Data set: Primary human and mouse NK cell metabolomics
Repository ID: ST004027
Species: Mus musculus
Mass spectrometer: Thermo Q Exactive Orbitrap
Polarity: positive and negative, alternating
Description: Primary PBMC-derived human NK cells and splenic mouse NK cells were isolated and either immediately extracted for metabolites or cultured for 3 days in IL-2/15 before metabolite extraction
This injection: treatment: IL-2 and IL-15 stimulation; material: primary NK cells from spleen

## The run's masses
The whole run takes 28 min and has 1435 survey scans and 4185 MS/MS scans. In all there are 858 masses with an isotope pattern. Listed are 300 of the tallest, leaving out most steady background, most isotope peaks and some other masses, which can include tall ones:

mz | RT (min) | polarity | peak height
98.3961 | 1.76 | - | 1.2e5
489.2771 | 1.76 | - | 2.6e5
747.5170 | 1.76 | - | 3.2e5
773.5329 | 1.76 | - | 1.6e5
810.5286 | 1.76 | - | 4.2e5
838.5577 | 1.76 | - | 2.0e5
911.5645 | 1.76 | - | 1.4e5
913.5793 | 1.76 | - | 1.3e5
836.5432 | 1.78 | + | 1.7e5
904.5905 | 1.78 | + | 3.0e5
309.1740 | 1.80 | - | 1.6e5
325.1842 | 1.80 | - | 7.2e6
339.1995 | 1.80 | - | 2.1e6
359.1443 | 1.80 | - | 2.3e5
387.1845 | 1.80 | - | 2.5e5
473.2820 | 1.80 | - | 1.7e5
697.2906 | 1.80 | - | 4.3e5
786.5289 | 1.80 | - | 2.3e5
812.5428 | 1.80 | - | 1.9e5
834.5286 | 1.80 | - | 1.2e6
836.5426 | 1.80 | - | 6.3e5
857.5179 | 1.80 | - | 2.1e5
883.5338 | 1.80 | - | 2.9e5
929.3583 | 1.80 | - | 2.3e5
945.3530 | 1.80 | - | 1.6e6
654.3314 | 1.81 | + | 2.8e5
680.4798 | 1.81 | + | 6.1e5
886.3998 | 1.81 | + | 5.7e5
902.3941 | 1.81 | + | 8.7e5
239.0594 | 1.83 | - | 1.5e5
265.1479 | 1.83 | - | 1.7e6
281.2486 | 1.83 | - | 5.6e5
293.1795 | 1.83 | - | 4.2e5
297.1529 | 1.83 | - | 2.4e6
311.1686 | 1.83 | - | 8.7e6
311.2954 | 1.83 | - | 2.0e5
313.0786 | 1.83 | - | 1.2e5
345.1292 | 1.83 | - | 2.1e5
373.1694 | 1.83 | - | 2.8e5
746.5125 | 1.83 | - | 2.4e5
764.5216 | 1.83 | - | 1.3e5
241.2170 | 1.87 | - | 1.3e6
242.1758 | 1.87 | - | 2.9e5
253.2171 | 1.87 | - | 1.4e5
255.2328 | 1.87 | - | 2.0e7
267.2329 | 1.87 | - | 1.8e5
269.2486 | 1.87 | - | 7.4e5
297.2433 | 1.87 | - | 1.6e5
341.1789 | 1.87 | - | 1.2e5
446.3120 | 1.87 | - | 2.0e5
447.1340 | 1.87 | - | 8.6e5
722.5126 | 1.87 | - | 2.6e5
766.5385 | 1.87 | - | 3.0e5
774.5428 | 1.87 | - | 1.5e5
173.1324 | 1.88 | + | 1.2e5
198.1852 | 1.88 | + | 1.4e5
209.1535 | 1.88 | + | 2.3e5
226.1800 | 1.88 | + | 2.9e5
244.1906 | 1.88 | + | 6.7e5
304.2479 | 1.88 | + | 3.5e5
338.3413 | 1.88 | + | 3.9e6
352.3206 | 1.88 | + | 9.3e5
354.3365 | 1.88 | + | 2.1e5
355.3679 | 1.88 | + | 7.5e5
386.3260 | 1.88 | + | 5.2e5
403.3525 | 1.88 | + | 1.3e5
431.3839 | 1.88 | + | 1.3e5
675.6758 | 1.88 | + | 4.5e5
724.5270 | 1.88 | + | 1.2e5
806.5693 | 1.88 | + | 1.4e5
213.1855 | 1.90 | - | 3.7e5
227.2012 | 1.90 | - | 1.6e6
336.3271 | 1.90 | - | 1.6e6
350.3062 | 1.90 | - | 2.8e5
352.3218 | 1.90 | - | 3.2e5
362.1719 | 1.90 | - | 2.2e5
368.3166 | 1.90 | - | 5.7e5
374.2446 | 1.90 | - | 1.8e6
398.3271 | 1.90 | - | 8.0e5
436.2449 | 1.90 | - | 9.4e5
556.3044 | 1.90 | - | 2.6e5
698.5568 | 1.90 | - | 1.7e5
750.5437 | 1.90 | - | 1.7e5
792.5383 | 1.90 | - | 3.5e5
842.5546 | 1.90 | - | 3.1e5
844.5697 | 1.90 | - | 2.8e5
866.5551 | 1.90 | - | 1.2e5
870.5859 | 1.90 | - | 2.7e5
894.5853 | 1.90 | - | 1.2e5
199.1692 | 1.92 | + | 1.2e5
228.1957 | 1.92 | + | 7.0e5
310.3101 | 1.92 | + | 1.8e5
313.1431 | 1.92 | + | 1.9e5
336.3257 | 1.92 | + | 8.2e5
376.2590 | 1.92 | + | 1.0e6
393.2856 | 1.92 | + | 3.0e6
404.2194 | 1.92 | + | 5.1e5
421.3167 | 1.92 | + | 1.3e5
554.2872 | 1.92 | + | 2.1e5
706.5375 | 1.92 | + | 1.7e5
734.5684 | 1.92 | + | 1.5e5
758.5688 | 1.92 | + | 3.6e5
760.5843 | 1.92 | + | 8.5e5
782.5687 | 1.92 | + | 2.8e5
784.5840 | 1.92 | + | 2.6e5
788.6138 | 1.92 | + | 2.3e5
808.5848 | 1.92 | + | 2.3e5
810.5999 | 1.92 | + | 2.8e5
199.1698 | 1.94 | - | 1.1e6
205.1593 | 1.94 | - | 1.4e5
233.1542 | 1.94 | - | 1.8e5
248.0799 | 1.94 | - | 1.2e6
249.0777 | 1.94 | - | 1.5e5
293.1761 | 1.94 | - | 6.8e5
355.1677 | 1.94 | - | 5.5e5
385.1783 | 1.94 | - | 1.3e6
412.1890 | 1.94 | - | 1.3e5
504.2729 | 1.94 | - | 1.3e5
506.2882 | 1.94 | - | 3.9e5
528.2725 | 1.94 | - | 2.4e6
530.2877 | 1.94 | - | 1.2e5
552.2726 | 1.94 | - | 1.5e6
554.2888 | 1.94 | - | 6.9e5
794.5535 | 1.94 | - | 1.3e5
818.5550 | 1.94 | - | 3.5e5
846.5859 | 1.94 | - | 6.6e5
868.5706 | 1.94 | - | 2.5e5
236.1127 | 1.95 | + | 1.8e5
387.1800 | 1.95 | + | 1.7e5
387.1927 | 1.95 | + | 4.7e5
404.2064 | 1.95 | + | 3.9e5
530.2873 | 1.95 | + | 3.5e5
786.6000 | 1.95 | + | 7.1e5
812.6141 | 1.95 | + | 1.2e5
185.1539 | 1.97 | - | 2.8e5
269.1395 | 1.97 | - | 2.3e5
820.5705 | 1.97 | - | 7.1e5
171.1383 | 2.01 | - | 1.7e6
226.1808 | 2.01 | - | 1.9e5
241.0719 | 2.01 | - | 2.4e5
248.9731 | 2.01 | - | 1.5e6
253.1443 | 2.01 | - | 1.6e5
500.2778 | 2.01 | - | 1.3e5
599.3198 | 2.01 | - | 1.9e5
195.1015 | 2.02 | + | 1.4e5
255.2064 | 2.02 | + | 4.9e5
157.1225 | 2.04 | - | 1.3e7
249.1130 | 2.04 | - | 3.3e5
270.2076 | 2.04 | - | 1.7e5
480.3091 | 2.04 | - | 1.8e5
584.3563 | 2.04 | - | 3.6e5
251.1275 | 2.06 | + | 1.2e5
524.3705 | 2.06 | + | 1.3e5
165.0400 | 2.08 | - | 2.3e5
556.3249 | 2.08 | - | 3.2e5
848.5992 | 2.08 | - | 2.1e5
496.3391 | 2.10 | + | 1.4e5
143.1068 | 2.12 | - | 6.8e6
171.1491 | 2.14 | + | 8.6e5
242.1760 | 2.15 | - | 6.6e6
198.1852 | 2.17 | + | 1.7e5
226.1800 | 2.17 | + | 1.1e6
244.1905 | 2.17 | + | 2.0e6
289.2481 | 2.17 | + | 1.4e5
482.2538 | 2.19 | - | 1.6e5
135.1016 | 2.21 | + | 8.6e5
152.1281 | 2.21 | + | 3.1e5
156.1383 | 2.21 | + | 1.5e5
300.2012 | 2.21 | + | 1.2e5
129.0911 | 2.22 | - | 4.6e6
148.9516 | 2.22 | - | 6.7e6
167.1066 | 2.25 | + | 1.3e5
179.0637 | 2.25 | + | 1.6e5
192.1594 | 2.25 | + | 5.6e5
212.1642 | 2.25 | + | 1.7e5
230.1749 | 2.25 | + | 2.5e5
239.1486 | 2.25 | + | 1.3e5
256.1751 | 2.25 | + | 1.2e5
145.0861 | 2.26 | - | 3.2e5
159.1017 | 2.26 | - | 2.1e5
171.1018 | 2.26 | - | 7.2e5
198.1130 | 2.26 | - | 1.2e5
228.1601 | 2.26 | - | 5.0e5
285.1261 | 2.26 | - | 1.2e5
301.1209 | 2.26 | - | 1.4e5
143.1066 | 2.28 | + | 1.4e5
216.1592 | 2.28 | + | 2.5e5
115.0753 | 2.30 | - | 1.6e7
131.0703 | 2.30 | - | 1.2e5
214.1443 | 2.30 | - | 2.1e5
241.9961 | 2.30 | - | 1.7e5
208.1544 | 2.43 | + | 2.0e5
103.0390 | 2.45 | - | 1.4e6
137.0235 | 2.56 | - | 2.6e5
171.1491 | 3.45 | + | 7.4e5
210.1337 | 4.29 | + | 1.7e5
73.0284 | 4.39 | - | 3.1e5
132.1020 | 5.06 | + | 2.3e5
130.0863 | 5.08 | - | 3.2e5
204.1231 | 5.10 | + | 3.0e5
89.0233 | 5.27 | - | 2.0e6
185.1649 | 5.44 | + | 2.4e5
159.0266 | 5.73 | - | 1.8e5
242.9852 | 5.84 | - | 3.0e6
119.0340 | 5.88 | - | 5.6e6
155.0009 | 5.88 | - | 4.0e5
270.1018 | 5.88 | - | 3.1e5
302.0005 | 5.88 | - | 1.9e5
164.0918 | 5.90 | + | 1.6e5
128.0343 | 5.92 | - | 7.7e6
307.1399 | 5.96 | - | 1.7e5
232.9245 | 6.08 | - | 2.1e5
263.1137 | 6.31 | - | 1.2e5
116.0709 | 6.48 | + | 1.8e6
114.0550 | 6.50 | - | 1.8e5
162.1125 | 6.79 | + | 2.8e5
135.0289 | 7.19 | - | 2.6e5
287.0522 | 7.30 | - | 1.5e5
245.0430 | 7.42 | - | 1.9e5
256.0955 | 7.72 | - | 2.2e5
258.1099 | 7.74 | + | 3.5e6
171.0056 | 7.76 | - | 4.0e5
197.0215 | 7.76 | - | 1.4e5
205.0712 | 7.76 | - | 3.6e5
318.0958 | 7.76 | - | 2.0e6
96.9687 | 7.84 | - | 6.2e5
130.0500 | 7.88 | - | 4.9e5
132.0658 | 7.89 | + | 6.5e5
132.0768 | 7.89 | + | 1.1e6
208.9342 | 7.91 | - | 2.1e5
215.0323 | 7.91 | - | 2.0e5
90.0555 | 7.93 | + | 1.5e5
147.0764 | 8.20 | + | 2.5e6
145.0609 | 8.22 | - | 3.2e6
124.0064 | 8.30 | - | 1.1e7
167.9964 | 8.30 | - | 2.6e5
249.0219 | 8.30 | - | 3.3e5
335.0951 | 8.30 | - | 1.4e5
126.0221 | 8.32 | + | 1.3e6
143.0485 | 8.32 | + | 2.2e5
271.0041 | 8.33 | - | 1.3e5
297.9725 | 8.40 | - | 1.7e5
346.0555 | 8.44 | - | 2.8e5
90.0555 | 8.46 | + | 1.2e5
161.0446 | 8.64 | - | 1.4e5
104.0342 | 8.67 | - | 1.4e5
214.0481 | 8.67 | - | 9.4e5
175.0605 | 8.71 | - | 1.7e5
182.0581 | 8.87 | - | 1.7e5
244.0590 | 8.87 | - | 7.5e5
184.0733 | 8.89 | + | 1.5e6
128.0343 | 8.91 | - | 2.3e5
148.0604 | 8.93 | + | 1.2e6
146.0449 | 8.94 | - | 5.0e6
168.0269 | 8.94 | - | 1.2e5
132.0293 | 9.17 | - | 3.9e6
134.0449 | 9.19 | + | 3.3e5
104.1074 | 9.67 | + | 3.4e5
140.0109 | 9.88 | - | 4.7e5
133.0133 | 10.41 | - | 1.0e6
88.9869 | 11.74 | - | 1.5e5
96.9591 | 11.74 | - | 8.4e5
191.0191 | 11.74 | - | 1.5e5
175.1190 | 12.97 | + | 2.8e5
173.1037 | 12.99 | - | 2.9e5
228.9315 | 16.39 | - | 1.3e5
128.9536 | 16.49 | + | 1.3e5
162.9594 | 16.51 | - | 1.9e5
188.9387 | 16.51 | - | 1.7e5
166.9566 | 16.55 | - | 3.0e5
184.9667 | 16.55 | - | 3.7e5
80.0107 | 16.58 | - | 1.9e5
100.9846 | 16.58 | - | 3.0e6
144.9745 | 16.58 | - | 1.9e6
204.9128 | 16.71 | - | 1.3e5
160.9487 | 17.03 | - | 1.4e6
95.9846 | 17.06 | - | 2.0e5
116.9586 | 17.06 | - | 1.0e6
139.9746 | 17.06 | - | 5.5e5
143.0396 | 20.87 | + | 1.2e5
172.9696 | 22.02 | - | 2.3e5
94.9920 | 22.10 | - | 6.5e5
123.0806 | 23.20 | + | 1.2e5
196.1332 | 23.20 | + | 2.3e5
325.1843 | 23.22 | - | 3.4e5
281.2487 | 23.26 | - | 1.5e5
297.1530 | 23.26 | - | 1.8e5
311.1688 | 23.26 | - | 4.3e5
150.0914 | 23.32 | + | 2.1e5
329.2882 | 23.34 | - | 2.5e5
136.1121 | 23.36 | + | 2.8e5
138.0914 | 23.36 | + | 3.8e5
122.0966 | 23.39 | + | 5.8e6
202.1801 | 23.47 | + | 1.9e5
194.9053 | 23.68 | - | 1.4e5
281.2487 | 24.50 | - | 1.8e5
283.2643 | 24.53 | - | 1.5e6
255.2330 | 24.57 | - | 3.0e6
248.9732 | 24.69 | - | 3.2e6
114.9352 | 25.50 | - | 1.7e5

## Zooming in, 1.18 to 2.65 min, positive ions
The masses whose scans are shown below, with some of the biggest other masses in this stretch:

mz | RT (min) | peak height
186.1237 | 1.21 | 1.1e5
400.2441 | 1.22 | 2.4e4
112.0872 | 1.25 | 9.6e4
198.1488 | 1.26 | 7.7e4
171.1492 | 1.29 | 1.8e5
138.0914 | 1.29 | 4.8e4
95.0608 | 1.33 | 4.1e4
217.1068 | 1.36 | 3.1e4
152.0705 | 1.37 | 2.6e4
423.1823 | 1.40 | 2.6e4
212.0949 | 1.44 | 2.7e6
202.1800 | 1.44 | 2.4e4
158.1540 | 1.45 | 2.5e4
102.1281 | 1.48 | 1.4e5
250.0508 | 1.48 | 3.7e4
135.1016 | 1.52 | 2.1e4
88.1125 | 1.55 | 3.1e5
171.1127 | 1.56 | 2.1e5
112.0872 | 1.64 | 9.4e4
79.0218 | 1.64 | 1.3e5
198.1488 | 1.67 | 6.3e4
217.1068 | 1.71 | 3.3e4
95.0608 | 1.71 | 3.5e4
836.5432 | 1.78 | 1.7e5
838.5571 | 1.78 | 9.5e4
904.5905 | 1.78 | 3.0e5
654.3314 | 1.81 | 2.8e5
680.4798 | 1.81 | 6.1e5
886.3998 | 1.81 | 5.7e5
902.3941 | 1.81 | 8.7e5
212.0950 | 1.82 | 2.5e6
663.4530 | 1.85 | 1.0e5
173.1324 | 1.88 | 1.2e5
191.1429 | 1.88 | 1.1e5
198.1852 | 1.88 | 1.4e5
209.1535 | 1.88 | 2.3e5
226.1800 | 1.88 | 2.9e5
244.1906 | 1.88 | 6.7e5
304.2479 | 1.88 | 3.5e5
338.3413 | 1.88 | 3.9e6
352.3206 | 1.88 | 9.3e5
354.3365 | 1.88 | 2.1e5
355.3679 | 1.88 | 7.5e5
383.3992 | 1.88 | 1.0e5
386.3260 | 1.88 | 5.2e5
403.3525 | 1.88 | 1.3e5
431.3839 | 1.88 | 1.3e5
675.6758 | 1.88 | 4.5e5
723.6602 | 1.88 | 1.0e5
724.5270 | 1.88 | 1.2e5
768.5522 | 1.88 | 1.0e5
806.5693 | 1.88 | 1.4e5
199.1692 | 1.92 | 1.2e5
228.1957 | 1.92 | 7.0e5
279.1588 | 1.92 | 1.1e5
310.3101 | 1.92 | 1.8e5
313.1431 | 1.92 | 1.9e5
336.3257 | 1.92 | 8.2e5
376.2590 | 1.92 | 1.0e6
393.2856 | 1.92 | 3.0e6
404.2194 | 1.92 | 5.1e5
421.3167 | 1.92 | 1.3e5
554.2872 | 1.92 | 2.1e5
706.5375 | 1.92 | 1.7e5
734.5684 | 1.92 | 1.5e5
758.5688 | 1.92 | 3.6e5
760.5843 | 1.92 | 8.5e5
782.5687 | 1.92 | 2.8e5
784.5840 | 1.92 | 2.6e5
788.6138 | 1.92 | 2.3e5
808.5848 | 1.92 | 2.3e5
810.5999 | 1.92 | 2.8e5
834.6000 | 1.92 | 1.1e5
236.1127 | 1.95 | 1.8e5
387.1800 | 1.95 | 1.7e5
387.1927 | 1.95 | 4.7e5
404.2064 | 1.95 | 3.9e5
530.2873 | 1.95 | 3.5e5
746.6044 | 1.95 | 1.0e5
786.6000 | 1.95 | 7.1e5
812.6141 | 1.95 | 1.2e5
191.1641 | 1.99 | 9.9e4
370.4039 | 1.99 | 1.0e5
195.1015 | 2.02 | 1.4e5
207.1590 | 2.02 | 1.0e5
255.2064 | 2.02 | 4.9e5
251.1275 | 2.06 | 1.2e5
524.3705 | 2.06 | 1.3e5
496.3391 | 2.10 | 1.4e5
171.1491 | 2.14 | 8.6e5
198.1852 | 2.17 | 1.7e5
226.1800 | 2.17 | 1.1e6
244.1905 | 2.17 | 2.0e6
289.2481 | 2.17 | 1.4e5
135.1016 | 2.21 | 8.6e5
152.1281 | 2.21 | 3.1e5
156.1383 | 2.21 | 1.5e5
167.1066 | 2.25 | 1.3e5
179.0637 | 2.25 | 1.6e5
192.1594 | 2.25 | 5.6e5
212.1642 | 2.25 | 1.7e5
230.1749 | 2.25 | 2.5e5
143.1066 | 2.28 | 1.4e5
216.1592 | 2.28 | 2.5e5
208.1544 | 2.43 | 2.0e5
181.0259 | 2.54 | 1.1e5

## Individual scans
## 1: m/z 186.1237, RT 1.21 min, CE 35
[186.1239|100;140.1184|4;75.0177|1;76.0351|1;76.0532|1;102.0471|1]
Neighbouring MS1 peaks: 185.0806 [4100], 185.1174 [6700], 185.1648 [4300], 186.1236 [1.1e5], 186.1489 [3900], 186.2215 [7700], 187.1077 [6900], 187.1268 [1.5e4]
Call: Tentative composition C8H16N3O2+. This scan alone may not settle the call. (p = 0.71).
Fragment ions:
  186.1239: C8H16N3O2+ precursor
  140.1184: C7H14N3+

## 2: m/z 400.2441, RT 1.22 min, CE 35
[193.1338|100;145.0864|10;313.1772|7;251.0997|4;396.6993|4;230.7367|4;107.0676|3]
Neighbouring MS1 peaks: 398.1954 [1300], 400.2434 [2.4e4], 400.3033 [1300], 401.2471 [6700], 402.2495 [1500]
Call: Candidate ion formulas, none certain: C19H34N3O6+, score 0.14.

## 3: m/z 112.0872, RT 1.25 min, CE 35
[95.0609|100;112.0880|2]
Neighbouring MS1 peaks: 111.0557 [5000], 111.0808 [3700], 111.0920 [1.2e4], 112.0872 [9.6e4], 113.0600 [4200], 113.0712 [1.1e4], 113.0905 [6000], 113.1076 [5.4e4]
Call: C5H10N3+; most likely C5H9N3 as [M+H]+. No structure assigned. This scan alone may not settle the call. (p = 0.81).
Fragment ions:
  112.0880: C5H10N3+ precursor
  95.0609: C5H7N2+
Structure candidates for C5H9N3 [M+H]+, most likely first:
  Histamine, NCCc1c[nH]cn1: 0.35
  Betazole, NCCc1ccn[nH]1: 0.05
  other: 0.60

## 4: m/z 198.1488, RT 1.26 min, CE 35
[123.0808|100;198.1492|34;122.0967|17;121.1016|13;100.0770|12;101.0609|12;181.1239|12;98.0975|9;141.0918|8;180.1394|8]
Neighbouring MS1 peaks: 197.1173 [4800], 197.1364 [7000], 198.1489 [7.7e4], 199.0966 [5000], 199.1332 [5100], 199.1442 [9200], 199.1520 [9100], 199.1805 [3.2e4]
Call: Composition C11H20NO2+; not identified further. (p = 1.00).
Fragment ions:
  198.1492: C11H20NO2+ precursor
  181.1239: C11H17O2+
  180.1394: C11H18NO+
  141.0918: C8H13O2+
  123.0808: C8H11O+
  122.0967: C8H12N+
  121.1016: C9H13+
  101.0609: C5H9O2+
  100.0770: C5H10NO+
  98.0975: C6H12N+

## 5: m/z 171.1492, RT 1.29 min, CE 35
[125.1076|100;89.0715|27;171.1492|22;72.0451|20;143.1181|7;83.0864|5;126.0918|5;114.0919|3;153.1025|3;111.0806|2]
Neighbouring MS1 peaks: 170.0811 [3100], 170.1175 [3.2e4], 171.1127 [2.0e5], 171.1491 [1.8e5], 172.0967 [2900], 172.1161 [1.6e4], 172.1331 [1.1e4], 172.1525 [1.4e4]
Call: C9H19N2O+; most likely C9H18N2O as [M+H]+. No structure assigned. (p = 0.81) The spectrum may be mixed.
Fragment ions:
  171.1492: C9H19N2O+ precursor
  143.1181: C7H15N2O+
  126.0918: C7H12NO+
  125.1076: C7H13N2+
  89.0715: C3H9N2O+
  83.0864: C6H11+
  72.0451: C3H6NO+

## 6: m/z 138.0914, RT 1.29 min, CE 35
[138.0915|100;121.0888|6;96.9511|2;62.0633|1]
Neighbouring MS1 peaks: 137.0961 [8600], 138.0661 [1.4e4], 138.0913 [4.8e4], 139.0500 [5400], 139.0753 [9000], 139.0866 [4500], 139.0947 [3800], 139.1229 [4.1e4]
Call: Tentative composition C8H12NO+. (p = 0.89)

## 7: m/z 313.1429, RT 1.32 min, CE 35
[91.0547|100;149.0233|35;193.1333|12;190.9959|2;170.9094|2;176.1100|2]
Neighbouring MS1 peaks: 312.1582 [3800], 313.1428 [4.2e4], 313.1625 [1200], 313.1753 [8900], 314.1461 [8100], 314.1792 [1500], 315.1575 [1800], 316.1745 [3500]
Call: [M+H]+ of C19H20O4; probably Benzyl butyl phthalate, CCCCOC(=O)c1ccccc1C(=O)OCc1ccccc1 or a near isomer. (p = 0.86). Likely class: Benzene and substituted derivatives.
Fragment ions:
  149.0233: C8H5O3+
  91.0547: C7H7+

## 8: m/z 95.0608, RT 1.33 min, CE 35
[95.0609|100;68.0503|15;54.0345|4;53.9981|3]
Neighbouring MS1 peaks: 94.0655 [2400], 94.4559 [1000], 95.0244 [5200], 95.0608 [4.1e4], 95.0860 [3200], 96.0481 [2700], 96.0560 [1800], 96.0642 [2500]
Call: C5H7N2+; most likely C5H6N2 as [M+H]+. No structure assigned. (p = 0.74).
Fragment ions:
  95.0609: C5H7N2+ precursor
  68.0503: C4H6N+
  54.0345: C3H4N+
Structure candidates for C5H6N2 [M+H]+, most likely first:
  2-methylpyrazine, Cc1cnccn1: 0.26
  other: 0.74

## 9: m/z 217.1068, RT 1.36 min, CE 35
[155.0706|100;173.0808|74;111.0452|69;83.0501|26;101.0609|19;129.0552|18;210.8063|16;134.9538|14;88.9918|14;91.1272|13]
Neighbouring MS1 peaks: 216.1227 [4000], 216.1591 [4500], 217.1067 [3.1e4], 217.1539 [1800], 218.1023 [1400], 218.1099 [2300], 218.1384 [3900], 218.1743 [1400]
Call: Tentatively Lactone G (AA-DEG), O=C1CCCCC(=O)OCCOCCO1 or a related isomer (C10H16O5, [M+H]+). (p = 0.60).
Fragment ions:
  173.0808: C8H13O4+
  155.0706: C8H11O3+
  129.0552: C6H9O3+
  111.0452: C6H7O2+
  101.0609: C5H9O2+
  83.0501: C5H7O+
Structure candidates for C10H16O5 [M+H]+, most likely first:
  Lactone G (AA-DEG), O=C1CCCCC(=O)OCCOCCO1: 0.30
  other: 0.70

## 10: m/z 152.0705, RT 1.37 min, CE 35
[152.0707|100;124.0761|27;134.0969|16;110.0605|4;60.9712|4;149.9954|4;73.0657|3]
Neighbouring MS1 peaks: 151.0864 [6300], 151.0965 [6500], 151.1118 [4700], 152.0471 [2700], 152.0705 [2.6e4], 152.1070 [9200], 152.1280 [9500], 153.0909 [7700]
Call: C8H10NO2+; most likely C8H9NO2 as [M+H]+. No structure assigned. (p = 0.91). Likely class: Pyridines and derivatives.
Fragment ions:
  152.0707: C8H10NO2+ precursor
  124.0761: C7H10NO+
  110.0605: C6H8NO+

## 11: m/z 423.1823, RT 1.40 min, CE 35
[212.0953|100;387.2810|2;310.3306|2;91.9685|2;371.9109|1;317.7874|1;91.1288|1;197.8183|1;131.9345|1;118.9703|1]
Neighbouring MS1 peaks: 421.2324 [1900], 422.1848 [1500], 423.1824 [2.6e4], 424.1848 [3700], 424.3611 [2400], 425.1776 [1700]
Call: Tentative composition C14H35N2O8S2+. This ion alone may not settle the call. (p = 0.83).
Fragment ions:
  212.0953: C7H18NO4S+

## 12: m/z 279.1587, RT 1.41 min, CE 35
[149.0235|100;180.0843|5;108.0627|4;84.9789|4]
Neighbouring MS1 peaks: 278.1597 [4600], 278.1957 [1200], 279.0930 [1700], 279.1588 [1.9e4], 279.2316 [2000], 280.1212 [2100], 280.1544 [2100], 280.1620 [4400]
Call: Composition C16H23O4+; not identified further. (p = 0.92). Likely class: Benzene and substituted derivatives.
Fragment ions:
  149.0235: C8H5O3+

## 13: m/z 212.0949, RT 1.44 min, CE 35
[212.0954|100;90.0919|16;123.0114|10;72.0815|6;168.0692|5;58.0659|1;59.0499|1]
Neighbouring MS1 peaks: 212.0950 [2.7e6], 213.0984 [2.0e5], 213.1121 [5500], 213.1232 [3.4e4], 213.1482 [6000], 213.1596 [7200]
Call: Composition C7H18NO4S+; not identified further. (p = 1.00). Likely class: Organic sulfonic acids and derivatives.
Fragment ions:
  212.0954: C7H18NO4S+ precursor
  168.0692: C5H14NO3S+
  123.0114: C3H7O3S+
  90.0919: C4H12NO+
  72.0815: C4H10N+
  58.0659: C3H8N+

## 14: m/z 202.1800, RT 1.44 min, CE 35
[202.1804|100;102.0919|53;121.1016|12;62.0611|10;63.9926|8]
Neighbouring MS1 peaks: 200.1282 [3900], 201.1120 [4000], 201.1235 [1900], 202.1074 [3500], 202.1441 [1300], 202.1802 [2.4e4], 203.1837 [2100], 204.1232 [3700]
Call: [M+H]+ of C11H23NO2; probably 4-Hydroxy-1-(2-hydroxyethyl)-2,2,6,6-tetramethylpiperidine, CC1(C)CC(O)CC(C)(C)N1CCO or a near isomer. (p = 0.84).
Fragment ions:
  202.1804: C11H24NO2+ precursor
  121.1016: C9H13+
  102.0919: C5H12NO+
  62.0611: C2H8NO+
Structure candidates for C11H23NO2 [M+H]+, most likely first:
  4-Hydroxy-1-(2-hydroxyethyl)-2,2,6,6-tetramethylpiperidine, CC1(C)CC(O)CC(C)(C)N1CCO: 0.30
  other: 0.70

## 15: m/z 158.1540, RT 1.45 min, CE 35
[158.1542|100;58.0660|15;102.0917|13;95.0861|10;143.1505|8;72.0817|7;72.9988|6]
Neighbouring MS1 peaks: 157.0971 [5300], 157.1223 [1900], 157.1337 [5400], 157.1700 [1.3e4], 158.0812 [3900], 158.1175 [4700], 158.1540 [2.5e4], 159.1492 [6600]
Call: C9H20NO+; most likely C9H19NO as [M+H]+. No structure assigned. (p = 0.83).
Fragment ions:
  158.1542: C9H20NO+ precursor
  102.0917: C5H12NO+
  95.0861: C7H11+
  72.0817: C4H10N+
  58.0660: C3H8N+
Structure candidates, most likely first:
  1-(1,1-dimethylpiperidin-1-ium-2-yl)ethanol, CC(O)C1CCCC[N+]1(C)C as [M]+: 0.12
  2,2,6,6-Tetramethyl-4-piperidinol, CC1(C)CC(O)CC(C)(C)N1 as [M+H]+: 0.04
  other: 0.84

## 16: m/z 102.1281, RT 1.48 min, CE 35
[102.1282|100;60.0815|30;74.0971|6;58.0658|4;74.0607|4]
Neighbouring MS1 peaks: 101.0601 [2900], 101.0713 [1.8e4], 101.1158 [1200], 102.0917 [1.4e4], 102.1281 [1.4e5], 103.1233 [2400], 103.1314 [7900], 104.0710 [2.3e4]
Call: Composition C6H16N+; not identified further. (p = 1.00). Likely class: Organonitrogen compounds.
Fragment ions:
  102.1282: C6H16N+ precursor
  74.0971: C4H12N+
  60.0815: C3H10N+
  58.0658: C3H8N+

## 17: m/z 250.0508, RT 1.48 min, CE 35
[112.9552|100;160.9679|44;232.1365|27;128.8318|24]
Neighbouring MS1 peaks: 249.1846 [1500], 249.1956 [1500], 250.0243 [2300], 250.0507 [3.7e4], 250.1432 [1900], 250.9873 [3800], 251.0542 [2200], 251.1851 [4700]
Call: Composition C7H17KNO4S+; not identified further. This ion alone may not settle the call. Much of the strong signal is not assigned to this ion.

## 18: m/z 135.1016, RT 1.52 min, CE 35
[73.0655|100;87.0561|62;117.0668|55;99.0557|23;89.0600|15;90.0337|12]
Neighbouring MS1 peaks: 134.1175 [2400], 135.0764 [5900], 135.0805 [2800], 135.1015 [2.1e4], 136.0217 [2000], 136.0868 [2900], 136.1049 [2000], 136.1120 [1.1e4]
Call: Tentatively 2-(2-Ethoxyethoxy)ethanol, CCOCCOCCO or a related isomer (C6H14O3, [M+H]+). Much of the strong signal is not assigned to this ion.

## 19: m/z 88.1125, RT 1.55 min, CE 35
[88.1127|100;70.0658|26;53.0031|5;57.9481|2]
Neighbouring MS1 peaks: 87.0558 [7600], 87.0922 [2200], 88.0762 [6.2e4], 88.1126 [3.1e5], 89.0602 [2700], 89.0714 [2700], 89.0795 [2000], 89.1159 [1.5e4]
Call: Tentative composition C5H14N+.

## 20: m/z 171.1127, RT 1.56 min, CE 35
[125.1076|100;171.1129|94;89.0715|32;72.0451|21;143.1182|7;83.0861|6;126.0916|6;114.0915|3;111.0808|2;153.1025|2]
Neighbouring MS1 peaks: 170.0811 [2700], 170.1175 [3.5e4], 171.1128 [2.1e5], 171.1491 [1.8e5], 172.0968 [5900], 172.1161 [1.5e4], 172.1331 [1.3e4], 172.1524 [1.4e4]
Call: Composition C8H15N2O2+; not identified further. (p = 0.99).
Fragment ions:
  171.1129: C8H15N2O2+ precursor
  143.1182: C7H15N2O+
  126.0916: C7H12NO+
  125.1076: C7H13N2+
  89.0715: C3H9N2O+
  83.0861: C6H11+
  72.0451: C3H6NO+

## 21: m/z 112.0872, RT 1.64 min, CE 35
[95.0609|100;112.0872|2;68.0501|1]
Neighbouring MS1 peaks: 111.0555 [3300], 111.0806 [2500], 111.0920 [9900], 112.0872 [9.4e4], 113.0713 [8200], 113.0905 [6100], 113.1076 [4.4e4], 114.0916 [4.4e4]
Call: Histamine, NCCc1c[nH]cn1 or a close isomer (C5H9N3, [M+H]+). (p = 0.93). Likely class: Organonitrogen compounds.
Fragment ions:
  112.0872: C5H10N3+ precursor
  95.0609: C5H7N2+
Structure candidates for C5H9N3 [M+H]+, most likely first:
  Histamine, NCCc1c[nH]cn1: 0.48
  other: 0.52

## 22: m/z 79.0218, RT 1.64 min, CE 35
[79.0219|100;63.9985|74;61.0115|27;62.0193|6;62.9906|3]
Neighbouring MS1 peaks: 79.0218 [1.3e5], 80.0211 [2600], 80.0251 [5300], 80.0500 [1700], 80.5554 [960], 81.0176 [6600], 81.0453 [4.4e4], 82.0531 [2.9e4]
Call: Tentatively Dimethyl sulfoxide, C[S+](C)[O-] or a related isomer (C2H6OS, [M+H]+). (p = 0.53).
Fragment ions:
  79.0219: C2H7OS+ precursor
  61.0115: C2H5S+
Structure candidates for C2H6OS [M+H]+, most likely first:
  Dimethyl sulfoxide, C[S+](C)[O-]: 0.09
  2-Mercaptoethanol, OCCS: 0.04
  other: 0.87

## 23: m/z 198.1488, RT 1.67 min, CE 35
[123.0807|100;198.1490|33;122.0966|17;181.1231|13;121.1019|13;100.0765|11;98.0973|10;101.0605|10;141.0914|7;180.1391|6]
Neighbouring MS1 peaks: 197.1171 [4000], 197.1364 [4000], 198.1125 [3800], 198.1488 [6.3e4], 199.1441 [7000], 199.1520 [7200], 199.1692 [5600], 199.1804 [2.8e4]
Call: Composition C11H20NO2+; not identified further. (p = 1.00).
Fragment ions:
  198.1490: C11H20NO2+ precursor
  181.1231: C11H17O2+
  180.1391: C11H18NO+
  141.0914: C8H13O2+
  123.0807: C8H11O+
  122.0966: C8H12N+
  121.1019: C9H13+
  101.0605: C5H9O2+
  100.0765: C5H10NO+
  98.0973: C6H12N+

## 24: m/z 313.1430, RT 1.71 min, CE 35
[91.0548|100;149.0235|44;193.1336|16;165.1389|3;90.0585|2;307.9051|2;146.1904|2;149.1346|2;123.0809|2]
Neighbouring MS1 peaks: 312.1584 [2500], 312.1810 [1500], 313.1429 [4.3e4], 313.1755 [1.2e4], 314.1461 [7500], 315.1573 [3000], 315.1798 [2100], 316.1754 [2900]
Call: [M+H]+ of C19H20O4; probably Benzyl butyl phthalate, CCCCOC(=O)c1ccccc1C(=O)OCc1ccccc1 or a near isomer. (p = 0.86). Likely class: Benzene and substituted derivatives.
Fragment ions:
  149.0235: C8H5O3+
  91.0548: C7H7+

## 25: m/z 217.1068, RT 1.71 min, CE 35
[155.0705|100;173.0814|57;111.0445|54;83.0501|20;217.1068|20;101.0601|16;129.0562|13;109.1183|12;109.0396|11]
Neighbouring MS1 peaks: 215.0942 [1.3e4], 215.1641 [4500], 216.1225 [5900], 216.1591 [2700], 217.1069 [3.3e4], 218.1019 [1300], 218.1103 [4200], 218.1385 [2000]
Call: Tentatively Lactone G (AA-DEG), O=C1CCCCC(=O)OCCOCCO1 or a related isomer (C10H16O5, [M+H]+). (p = 0.61).
Fragment ions:
  217.1068: C10H17O5+ precursor
  173.0814: C8H13O4+
  155.0705: C8H11O3+
  129.0562: C6H9O3+
  111.0445: C6H7O2+
  101.0601: C5H9O2+
  83.0501: C5H7O+
Structure candidates for C10H16O5 [M+H]+, most likely first:
  Lactone G (AA-DEG), O=C1CCCCC(=O)OCCOCCO1: 0.30
  other: 0.70

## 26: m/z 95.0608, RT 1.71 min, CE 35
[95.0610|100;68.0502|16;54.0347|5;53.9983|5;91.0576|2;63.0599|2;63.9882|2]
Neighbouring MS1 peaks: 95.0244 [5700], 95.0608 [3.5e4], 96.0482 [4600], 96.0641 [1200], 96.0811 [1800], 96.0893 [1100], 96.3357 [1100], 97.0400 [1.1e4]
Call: Composition C5H7N2+; not identified further. (p = 0.93).
Fragment ions:
  95.0610: C5H7N2+ precursor
  68.0502: C4H6N+
  54.0347: C3H4N+

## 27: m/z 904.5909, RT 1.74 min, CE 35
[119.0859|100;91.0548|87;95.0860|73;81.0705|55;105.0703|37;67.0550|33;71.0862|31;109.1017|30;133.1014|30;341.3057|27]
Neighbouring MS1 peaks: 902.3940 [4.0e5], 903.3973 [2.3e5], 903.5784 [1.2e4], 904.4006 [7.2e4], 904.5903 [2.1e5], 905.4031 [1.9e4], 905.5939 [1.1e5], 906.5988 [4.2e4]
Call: Probably PI 38:4, C47H83O13P, as [M+NH4]+. (p = 0.71).
Fragment ions:
  341.3057: C21H41O3+
  133.1014: C10H13+
  119.0859: C9H11+
  109.1017: C8H13+
  105.0703: C8H9+
  95.0860: C7H11+
  91.0548: C7H7+
  81.0705: C6H9+
  71.0862: C5H11+
  67.0550: C5H7+

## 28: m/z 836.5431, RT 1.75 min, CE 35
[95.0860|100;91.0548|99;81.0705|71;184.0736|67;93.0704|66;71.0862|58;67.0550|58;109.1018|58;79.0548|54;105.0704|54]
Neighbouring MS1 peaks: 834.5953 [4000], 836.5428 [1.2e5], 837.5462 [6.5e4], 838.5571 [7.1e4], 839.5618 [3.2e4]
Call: C46H79NO10P+; most likely C46H78NO10P as [M+H]+. No structure assigned. (p = 0.92). Likely class: Glycerophospholipids.
Fragment ions:
  184.0736: C5H15NO4P+
  109.1018: C8H13+
  105.0704: C8H9+
  95.0860: C7H11+
  93.0704: C7H9+
  91.0548: C7H7+
  81.0705: C6H9+
  79.0548: C6H7+
  71.0862: C5H11+
  67.0550: C5H7+

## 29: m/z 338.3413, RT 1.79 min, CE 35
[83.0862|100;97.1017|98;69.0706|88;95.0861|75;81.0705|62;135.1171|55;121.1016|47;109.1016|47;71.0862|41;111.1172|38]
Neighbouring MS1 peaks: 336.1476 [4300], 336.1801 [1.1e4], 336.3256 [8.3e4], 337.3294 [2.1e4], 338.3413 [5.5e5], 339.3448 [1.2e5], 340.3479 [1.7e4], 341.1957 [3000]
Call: C22H44NO+; most likely C22H43NO as [M+H]+. No structure assigned. (p = 0.95). Likely class: Fatty Acyls.
Fragment ions:
  135.1171: C10H15+
  121.1016: C9H13+
  111.1172: C8H15+
  109.1016: C8H13+
  97.1017: C7H13+
  95.0861: C7H11+
  83.0862: C6H11+
  81.0705: C6H9+
  71.0862: C5H11+
  69.0706: C5H9+

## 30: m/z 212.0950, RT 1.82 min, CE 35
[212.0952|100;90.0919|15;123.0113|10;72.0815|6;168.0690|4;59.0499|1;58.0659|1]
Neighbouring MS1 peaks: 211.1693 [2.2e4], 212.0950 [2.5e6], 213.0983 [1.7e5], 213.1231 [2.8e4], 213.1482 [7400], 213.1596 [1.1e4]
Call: Composition C7H18NO4S+; not identified further. (p = 1.00). Likely class: Organic sulfonic acids and derivatives.
Fragment ions:
  212.0952: C7H18NO4S+ precursor
  168.0690: C5H14NO3S+
  123.0113: C3H7O3S+
  90.0919: C4H12NO+
  72.0815: C4H10N+
  59.0499: C3H7O+

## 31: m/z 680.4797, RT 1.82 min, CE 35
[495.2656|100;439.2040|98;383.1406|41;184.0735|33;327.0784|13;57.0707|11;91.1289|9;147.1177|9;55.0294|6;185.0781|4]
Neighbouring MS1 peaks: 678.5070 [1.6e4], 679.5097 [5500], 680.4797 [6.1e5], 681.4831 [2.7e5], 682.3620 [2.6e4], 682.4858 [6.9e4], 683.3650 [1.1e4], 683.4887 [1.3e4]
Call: Tentative composition C42H67NO4P+. (p = 0.66).
Fragment ions:
  495.2656: C30H40O4P+
  439.2040: C26H32O4P+
  383.1406: C22H24O4P+
  184.0735: C5H15NO4P+
  147.1177: C11H15+
  57.0707: C4H9+

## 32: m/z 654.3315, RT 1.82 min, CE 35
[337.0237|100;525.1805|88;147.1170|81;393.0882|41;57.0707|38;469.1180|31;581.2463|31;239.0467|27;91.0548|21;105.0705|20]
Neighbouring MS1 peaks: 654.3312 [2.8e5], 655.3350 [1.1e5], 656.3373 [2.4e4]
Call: Tentative composition C33H54NO8P2+. (p = 0.59).
Fragment ions:
  581.2463: C29H43O8P2+
  525.1805: C25H35O8P2+
  469.1180: C21H27O8P2+
  393.0882: C15H23O8P2+
  147.1170: C11H15+
  105.0705: C8H9+
  91.0548: C7H7+
  57.0707: C4H9+
Structure candidates for C33H50O8P2 [M+NH4]+, most likely first:
  CC(C)(C)c1ccc(OP2(=O)OCC3(CO2)COP(=O)(Oc2ccc(C(C)(C)C)cc2C(C)(C)C)OC3)c(C(C)(C)C)c1: 0.35
  other: 0.65

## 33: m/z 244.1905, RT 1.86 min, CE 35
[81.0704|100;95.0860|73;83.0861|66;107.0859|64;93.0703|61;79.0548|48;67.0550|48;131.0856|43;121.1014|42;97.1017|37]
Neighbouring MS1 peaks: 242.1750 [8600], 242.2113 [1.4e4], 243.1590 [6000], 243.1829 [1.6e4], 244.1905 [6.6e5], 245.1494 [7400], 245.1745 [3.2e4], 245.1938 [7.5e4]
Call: Composition C13H26NO3+; not identified further. (p = 1.00).
Fragment ions:
  131.0856: C10H11+
  121.1014: C9H13+
  107.0859: C8H11+
  97.1017: C7H13+
  95.0860: C7H11+
  93.0703: C7H9+
  83.0861: C6H11+
  81.0704: C6H9+
  79.0548: C6H7+
  67.0550: C5H7+

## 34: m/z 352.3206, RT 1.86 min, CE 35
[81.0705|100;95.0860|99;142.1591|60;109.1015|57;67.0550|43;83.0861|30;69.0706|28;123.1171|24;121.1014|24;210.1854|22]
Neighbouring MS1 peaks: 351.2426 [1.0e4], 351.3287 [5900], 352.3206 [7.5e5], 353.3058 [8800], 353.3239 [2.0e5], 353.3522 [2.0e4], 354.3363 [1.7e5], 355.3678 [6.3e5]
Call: Level 3: related to the [M+H]+ ion of rosiptor, C=C1CCC2C(CN)C(C3(C)CCC(O)CC3CO)CCC12C, with +C2H6 (+30.0470 Da). Likely C22H41NO2, observed as [M+H]+. The scaffold is a hypothesis.
Fragment ions:
  123.1171: C9H15+
  121.1014: C9H13+
  109.1015: C8H13+
  95.0860: C7H11+
  83.0861: C6H11+
  81.0705: C6H9+
  69.0706: C5H9+
  67.0550: C5H7+

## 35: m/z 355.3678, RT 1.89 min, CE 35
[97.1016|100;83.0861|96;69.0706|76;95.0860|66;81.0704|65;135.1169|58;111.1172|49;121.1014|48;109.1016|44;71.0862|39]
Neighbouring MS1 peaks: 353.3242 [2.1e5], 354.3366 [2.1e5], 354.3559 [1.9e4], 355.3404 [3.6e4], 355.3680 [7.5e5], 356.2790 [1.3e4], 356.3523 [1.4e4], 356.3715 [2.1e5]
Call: Elutes with scan 29, and together they fit one molecule, C22H43NO, as [M+H]+ there and [M+NH4]+ here. Tentatively the lipid FA 22:1 amide (C22H43NO, [M+NH4]+). (p = 0.60).
Fragment ions:
  135.1169: C10H15+
  121.1014: C9H13+
  111.1172: C8H15+
  109.1016: C8H13+
  97.1016: C7H13+
  95.0860: C7H11+
  83.0861: C6H11+
  81.0704: C6H9+
  71.0862: C5H11+
  69.0706: C5H9+

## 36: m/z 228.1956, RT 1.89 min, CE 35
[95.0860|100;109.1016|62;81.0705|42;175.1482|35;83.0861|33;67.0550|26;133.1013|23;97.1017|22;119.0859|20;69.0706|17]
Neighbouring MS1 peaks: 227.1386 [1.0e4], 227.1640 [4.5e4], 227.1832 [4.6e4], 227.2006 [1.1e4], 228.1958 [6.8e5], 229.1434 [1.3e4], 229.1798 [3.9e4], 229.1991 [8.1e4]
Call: Composition C13H26NO2+; not identified further. (p = 1.00). Likely class: Fatty Acyls.
Fragment ions:
  175.1482: C13H19+
  133.1013: C10H13+
  119.0859: C9H11+
  109.1016: C8H13+
  97.1017: C7H13+
  95.0860: C7H11+
  83.0861: C6H11+
  81.0705: C6H9+
  69.0706: C5H9+
  67.0550: C5H7+

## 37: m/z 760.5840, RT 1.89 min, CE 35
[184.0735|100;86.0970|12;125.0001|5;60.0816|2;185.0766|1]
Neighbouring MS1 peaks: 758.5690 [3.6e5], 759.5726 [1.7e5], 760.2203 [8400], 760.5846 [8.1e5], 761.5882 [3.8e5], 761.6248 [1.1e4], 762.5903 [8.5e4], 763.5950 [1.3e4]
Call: phosphatidylcholine; PC 34:1; C42H82NO8P; [M+H]+. Sum composition; the individual chains are not resolved.
Fragment ions:
  184.0735: C5H15NO4P+
  125.0001: C2H6O4P+
  86.0970: C5H12N+

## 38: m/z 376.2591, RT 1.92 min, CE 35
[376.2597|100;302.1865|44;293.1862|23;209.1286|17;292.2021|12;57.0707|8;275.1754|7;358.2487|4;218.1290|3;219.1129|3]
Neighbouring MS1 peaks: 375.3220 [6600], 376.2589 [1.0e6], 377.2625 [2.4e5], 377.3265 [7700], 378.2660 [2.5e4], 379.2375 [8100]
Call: [M+H]+ of C21H33N3O3, probably CC(C)(C)C(=O)Nc1cc(NC(=O)C(C)(C)C)cc(NC(=O)C(C)(C)C)c1. (p = 0.76). Likely class: Benzene and substituted derivatives.
Fragment ions:
  376.2597: C21H34N3O3+ precursor
  358.2487: C21H32N3O2+
  302.1865: C17H24N3O2+
  293.1862: C16H25N2O3+
  292.2021: C16H26N3O2+ (*Nc1cc(NC(=O)C(C)(C)C)cc(NC(=O)C(C)(C)C)c1)
  275.1754: C16H23N2O2+ (*c1cc(NC(=O)C(C)(C)C)cc(NC(=O)C(C)(C)C)c1)
  219.1129: C12H15N2O2+
  218.1290: C12H16N3O+
  209.1286: C11H17N2O2+
  57.0707: C4H9+ (*C(C)(C)C)
Structure candidates for C21H33N3O3 [M+H]+, most likely first:
  CC(C)(C)C(=O)Nc1cc(NC(=O)C(C)(C)C)cc(NC(=O)C(C)(C)C)c1: 0.76
  other: 0.24

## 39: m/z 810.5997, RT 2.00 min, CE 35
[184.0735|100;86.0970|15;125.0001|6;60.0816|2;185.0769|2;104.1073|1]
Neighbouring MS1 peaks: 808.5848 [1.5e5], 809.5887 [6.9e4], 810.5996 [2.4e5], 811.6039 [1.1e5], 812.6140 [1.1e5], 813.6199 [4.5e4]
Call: [M+H]+ of PC 38:4, C46H84NO8P (rule-based lipid annotation).
Fragment ions:
  184.0735: C5H15NO4P+
  125.0001: C2H6O4P+
  86.0970: C5H12N+

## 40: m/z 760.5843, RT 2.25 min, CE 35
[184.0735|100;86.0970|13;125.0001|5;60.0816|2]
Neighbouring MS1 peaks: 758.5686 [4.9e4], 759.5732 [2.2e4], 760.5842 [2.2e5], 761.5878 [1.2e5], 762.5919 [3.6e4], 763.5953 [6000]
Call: C42H83NO8P+; most likely C42H82NO8P as [M+H]+. No structure assigned. (p = 0.94). Likely class: Glycerophospholipids.
Fragment ions:
  184.0735: C5H15NO4P+
  125.0001: C2H6O4P+
  86.0970: C5H12N+

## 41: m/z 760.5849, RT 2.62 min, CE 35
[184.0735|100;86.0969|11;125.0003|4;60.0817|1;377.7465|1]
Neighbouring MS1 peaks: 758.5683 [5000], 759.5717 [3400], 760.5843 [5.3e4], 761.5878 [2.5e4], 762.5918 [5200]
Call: Fragments are those of a phosphatidylcholine. Mass fits PC 34:1, C42H82NO8P, as [M+H]+. Only the total of carbons and double bonds is known.
Fragment ions:
  184.0735: C5H15NO4P+
  125.0003: C2H6O4P+
  86.0969: C5H12N+

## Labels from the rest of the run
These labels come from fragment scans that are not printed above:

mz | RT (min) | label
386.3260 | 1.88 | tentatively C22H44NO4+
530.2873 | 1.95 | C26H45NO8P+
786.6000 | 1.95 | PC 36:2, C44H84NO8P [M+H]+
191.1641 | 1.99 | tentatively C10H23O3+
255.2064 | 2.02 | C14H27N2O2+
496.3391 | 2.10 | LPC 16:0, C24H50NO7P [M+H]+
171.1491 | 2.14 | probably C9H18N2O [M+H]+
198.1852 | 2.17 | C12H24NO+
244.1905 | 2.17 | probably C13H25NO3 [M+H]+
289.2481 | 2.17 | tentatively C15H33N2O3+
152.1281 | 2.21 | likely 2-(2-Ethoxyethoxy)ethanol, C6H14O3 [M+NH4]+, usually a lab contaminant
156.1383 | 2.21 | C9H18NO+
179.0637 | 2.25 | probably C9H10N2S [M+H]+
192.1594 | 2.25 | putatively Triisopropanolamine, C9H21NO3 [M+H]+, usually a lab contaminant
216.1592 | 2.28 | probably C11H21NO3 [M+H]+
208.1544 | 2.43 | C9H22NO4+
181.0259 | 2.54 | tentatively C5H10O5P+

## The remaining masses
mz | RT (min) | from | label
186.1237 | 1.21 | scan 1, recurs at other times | tentatively C8H16N3O2+ (perhaps background, or a peak's tail)
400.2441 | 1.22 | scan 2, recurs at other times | unassigned (perhaps background, or a peak's tail)
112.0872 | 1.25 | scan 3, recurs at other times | probably C5H9N3 [M+H]+ (perhaps background, or a peak's tail)
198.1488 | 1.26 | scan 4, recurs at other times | C11H20NO2+ (perhaps background, or a peak's tail)
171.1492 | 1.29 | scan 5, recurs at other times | probably C9H18N2O [M+H]+ (the spectrum may be mixed) (perhaps background, or a peak's tail)
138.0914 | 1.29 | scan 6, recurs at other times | tentatively C8H12NO+ (perhaps background, or a peak's tail)
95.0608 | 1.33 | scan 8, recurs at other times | probably C5H6N2 [M+H]+ (perhaps background, or a peak's tail)
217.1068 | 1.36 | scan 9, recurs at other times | tentatively Lactone G (AA-DEG) or an isomer, C10H16O5 [M+H]+, usually a lab contaminant (perhaps background, or a peak's tail)
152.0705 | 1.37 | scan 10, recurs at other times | probably C8H9NO2 [M+H]+ (perhaps background, or a peak's tail)
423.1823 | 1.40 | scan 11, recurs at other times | tentatively C14H35N2O8S2+ (perhaps background, or a peak's tail)
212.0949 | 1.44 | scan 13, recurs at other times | C7H18NO4S+ (perhaps background, or a peak's tail)
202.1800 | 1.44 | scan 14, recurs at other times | likely 4-Hydroxy-1-(2-hydroxyethyl)-2,2,6,6-tetramethylpiperidine or an isomer, C11H23NO2 [M+H]+, usually a lab contaminant (perhaps background, or a peak's tail)
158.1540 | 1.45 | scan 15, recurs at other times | probably C9H19NO [M+H]+ (perhaps background, or a peak's tail)
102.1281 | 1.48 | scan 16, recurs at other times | C6H16N+ (perhaps background, or a peak's tail)
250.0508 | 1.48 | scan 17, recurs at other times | probably C7H17KNO4S+ (the spectrum may be mixed) (perhaps background, or a peak's tail)
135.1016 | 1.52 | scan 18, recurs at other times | tentatively 2-(2-Ethoxyethoxy)ethanol or an isomer, C6H14O3 [M+H]+ (the spectrum may be mixed), usually a lab contaminant (perhaps background, or a peak's tail)
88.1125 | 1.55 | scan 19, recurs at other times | tentatively C5H14N+ (perhaps background, or a peak's tail)
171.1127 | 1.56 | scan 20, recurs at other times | C8H15N2O2+ (perhaps background, or a peak's tail)
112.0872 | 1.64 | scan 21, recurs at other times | Histamine or an isomer, C5H9N3 [M+H]+ (perhaps background, or a peak's tail)
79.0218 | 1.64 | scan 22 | tentatively Dimethyl sulfoxide or an isomer, C2H6OS [M+H]+, usually a lab contaminant
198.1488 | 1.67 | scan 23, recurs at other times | C11H20NO2+ (perhaps background, or a peak's tail)
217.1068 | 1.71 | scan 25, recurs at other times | tentatively Lactone G (AA-DEG) or an isomer, C10H16O5 [M+H]+, usually a lab contaminant (perhaps background, or a peak's tail)
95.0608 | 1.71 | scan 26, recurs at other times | C5H7N2+ (perhaps background, or a peak's tail)
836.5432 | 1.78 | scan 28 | probably C46H78NO10P [M+H]+
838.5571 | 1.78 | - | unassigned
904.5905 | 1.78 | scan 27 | likely PI 38:4, C47H83O13P [M+NH4]+
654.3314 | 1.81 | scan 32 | tentatively C33H54NO8P2+
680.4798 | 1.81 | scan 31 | tentatively C42H67NO4P+
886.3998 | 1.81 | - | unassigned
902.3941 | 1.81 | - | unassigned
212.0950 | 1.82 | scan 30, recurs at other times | C7H18NO4S+ (perhaps background, or a peak's tail)
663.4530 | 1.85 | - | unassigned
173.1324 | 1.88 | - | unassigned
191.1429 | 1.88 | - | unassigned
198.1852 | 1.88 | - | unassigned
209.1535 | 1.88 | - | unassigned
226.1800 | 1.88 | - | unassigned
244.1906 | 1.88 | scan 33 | C13H26NO3+
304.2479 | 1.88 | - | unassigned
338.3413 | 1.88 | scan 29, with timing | probably [M+H]+ of the molecule that gives 355.3679 (tentatively FA 22:1 amide), usually a lab contaminant
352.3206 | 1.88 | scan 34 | probably C22H41NO2 [M+H]+
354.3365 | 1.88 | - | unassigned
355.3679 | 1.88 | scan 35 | tentatively FA 22:1 amide, C22H43NO [M+NH4]+, usually a lab contaminant
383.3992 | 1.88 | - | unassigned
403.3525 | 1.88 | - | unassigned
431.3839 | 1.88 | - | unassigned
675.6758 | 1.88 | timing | probably [2M+H]+ of the molecule that gives 355.3679 (tentatively FA 22:1 amide), usually a lab contaminant
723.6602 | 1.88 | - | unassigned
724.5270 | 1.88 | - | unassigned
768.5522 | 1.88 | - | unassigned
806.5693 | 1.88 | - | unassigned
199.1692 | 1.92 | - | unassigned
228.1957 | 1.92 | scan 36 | C13H26NO2+
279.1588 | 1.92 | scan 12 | C16H23O4+
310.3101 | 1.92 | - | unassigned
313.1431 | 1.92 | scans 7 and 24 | likely Benzyl butyl phthalate or an isomer, C19H20O4 [M+H]+, usually a lab contaminant
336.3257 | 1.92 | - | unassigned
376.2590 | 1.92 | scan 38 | likely CC(C)(C)C(=O)Nc1cc(NC(=O)C(C)(C)C)cc(NC(=O)C(C)(C)C)c1, C21H33N3O3 [M+H]+, usually a lab contaminant
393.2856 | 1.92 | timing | probably [M+NH4]+ of the molecule that gives 376.2590 (C21H33N3O3), usually a lab contaminant
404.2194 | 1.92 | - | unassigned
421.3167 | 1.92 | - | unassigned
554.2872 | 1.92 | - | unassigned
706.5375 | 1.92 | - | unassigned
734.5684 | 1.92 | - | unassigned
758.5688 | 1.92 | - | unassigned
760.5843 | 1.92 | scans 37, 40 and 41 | PC 34:1, C42H82NO8P [M+H]+
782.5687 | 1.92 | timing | probably [M+Na]+ of the molecule that gives 760.5843 (PC 34:1)
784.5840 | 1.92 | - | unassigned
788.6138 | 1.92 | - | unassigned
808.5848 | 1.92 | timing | probably [M+Na]+ of the molecule that gives 786.6000 (PC 36:2)
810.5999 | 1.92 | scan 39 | PC 38:4, C46H84NO8P [M+H]+
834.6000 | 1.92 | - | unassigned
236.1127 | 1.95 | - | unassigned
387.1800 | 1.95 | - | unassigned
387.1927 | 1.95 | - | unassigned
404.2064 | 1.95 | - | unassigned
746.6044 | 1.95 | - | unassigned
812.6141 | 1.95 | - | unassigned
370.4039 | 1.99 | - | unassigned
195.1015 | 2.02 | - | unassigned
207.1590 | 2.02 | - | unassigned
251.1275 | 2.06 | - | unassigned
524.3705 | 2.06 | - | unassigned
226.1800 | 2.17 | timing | probably [M+H-H2O]+ of the molecule that gives 244.1905 (C13H25NO3)
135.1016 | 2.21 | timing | probably [M+H]+ of the molecule that gives 152.1281 (likely 2-(2-Ethoxyethoxy)ethanol), usually a lab contaminant
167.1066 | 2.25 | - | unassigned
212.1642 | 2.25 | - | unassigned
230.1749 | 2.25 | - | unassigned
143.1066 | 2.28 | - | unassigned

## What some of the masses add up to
- At 1.88 min, 3 masses probably come from one molecule, tentatively FA 22:1 amide (C22H43NO), usually a lab contaminant: 355.3679 [M+NH4]+, 338.3413 [M+H]+ and 675.6758 [2M+H]+.
- At 1.92 min, 2 masses probably come from one molecule, likely CC(C)(C)C(=O)Nc1cc(NC(=O)C(C)(C)C)cc(NC(=O)C(C)(C)C)c1 (C21H33N3O3), usually a lab contaminant: 376.2590 [M+H]+ and 393.2856 [M+NH4]+.
- At 1.92 min, 2 masses probably come from one molecule, PC 34:1 (C42H82NO8P): 760.5843 [M+H]+ and 782.5687 [M+Na]+.
- At 1.95 min, 2 masses probably come from one molecule, PC 36:2 (C44H84NO8P): 786.6000 [M+H]+ and 808.5848 [M+Na]+.
- At 2.17 min, 2 masses probably come from one molecule, C13H25NO3: 244.1905 [M+H]+ and 226.1800 [M+H-H2O]+.
- At 2.21 min, 2 masses probably come from one molecule, likely 2-(2-Ethoxyethoxy)ethanol (C6H14O3), usually a lab contaminant: 152.1281 [M+NH4]+ and 135.1016 [M+H]+.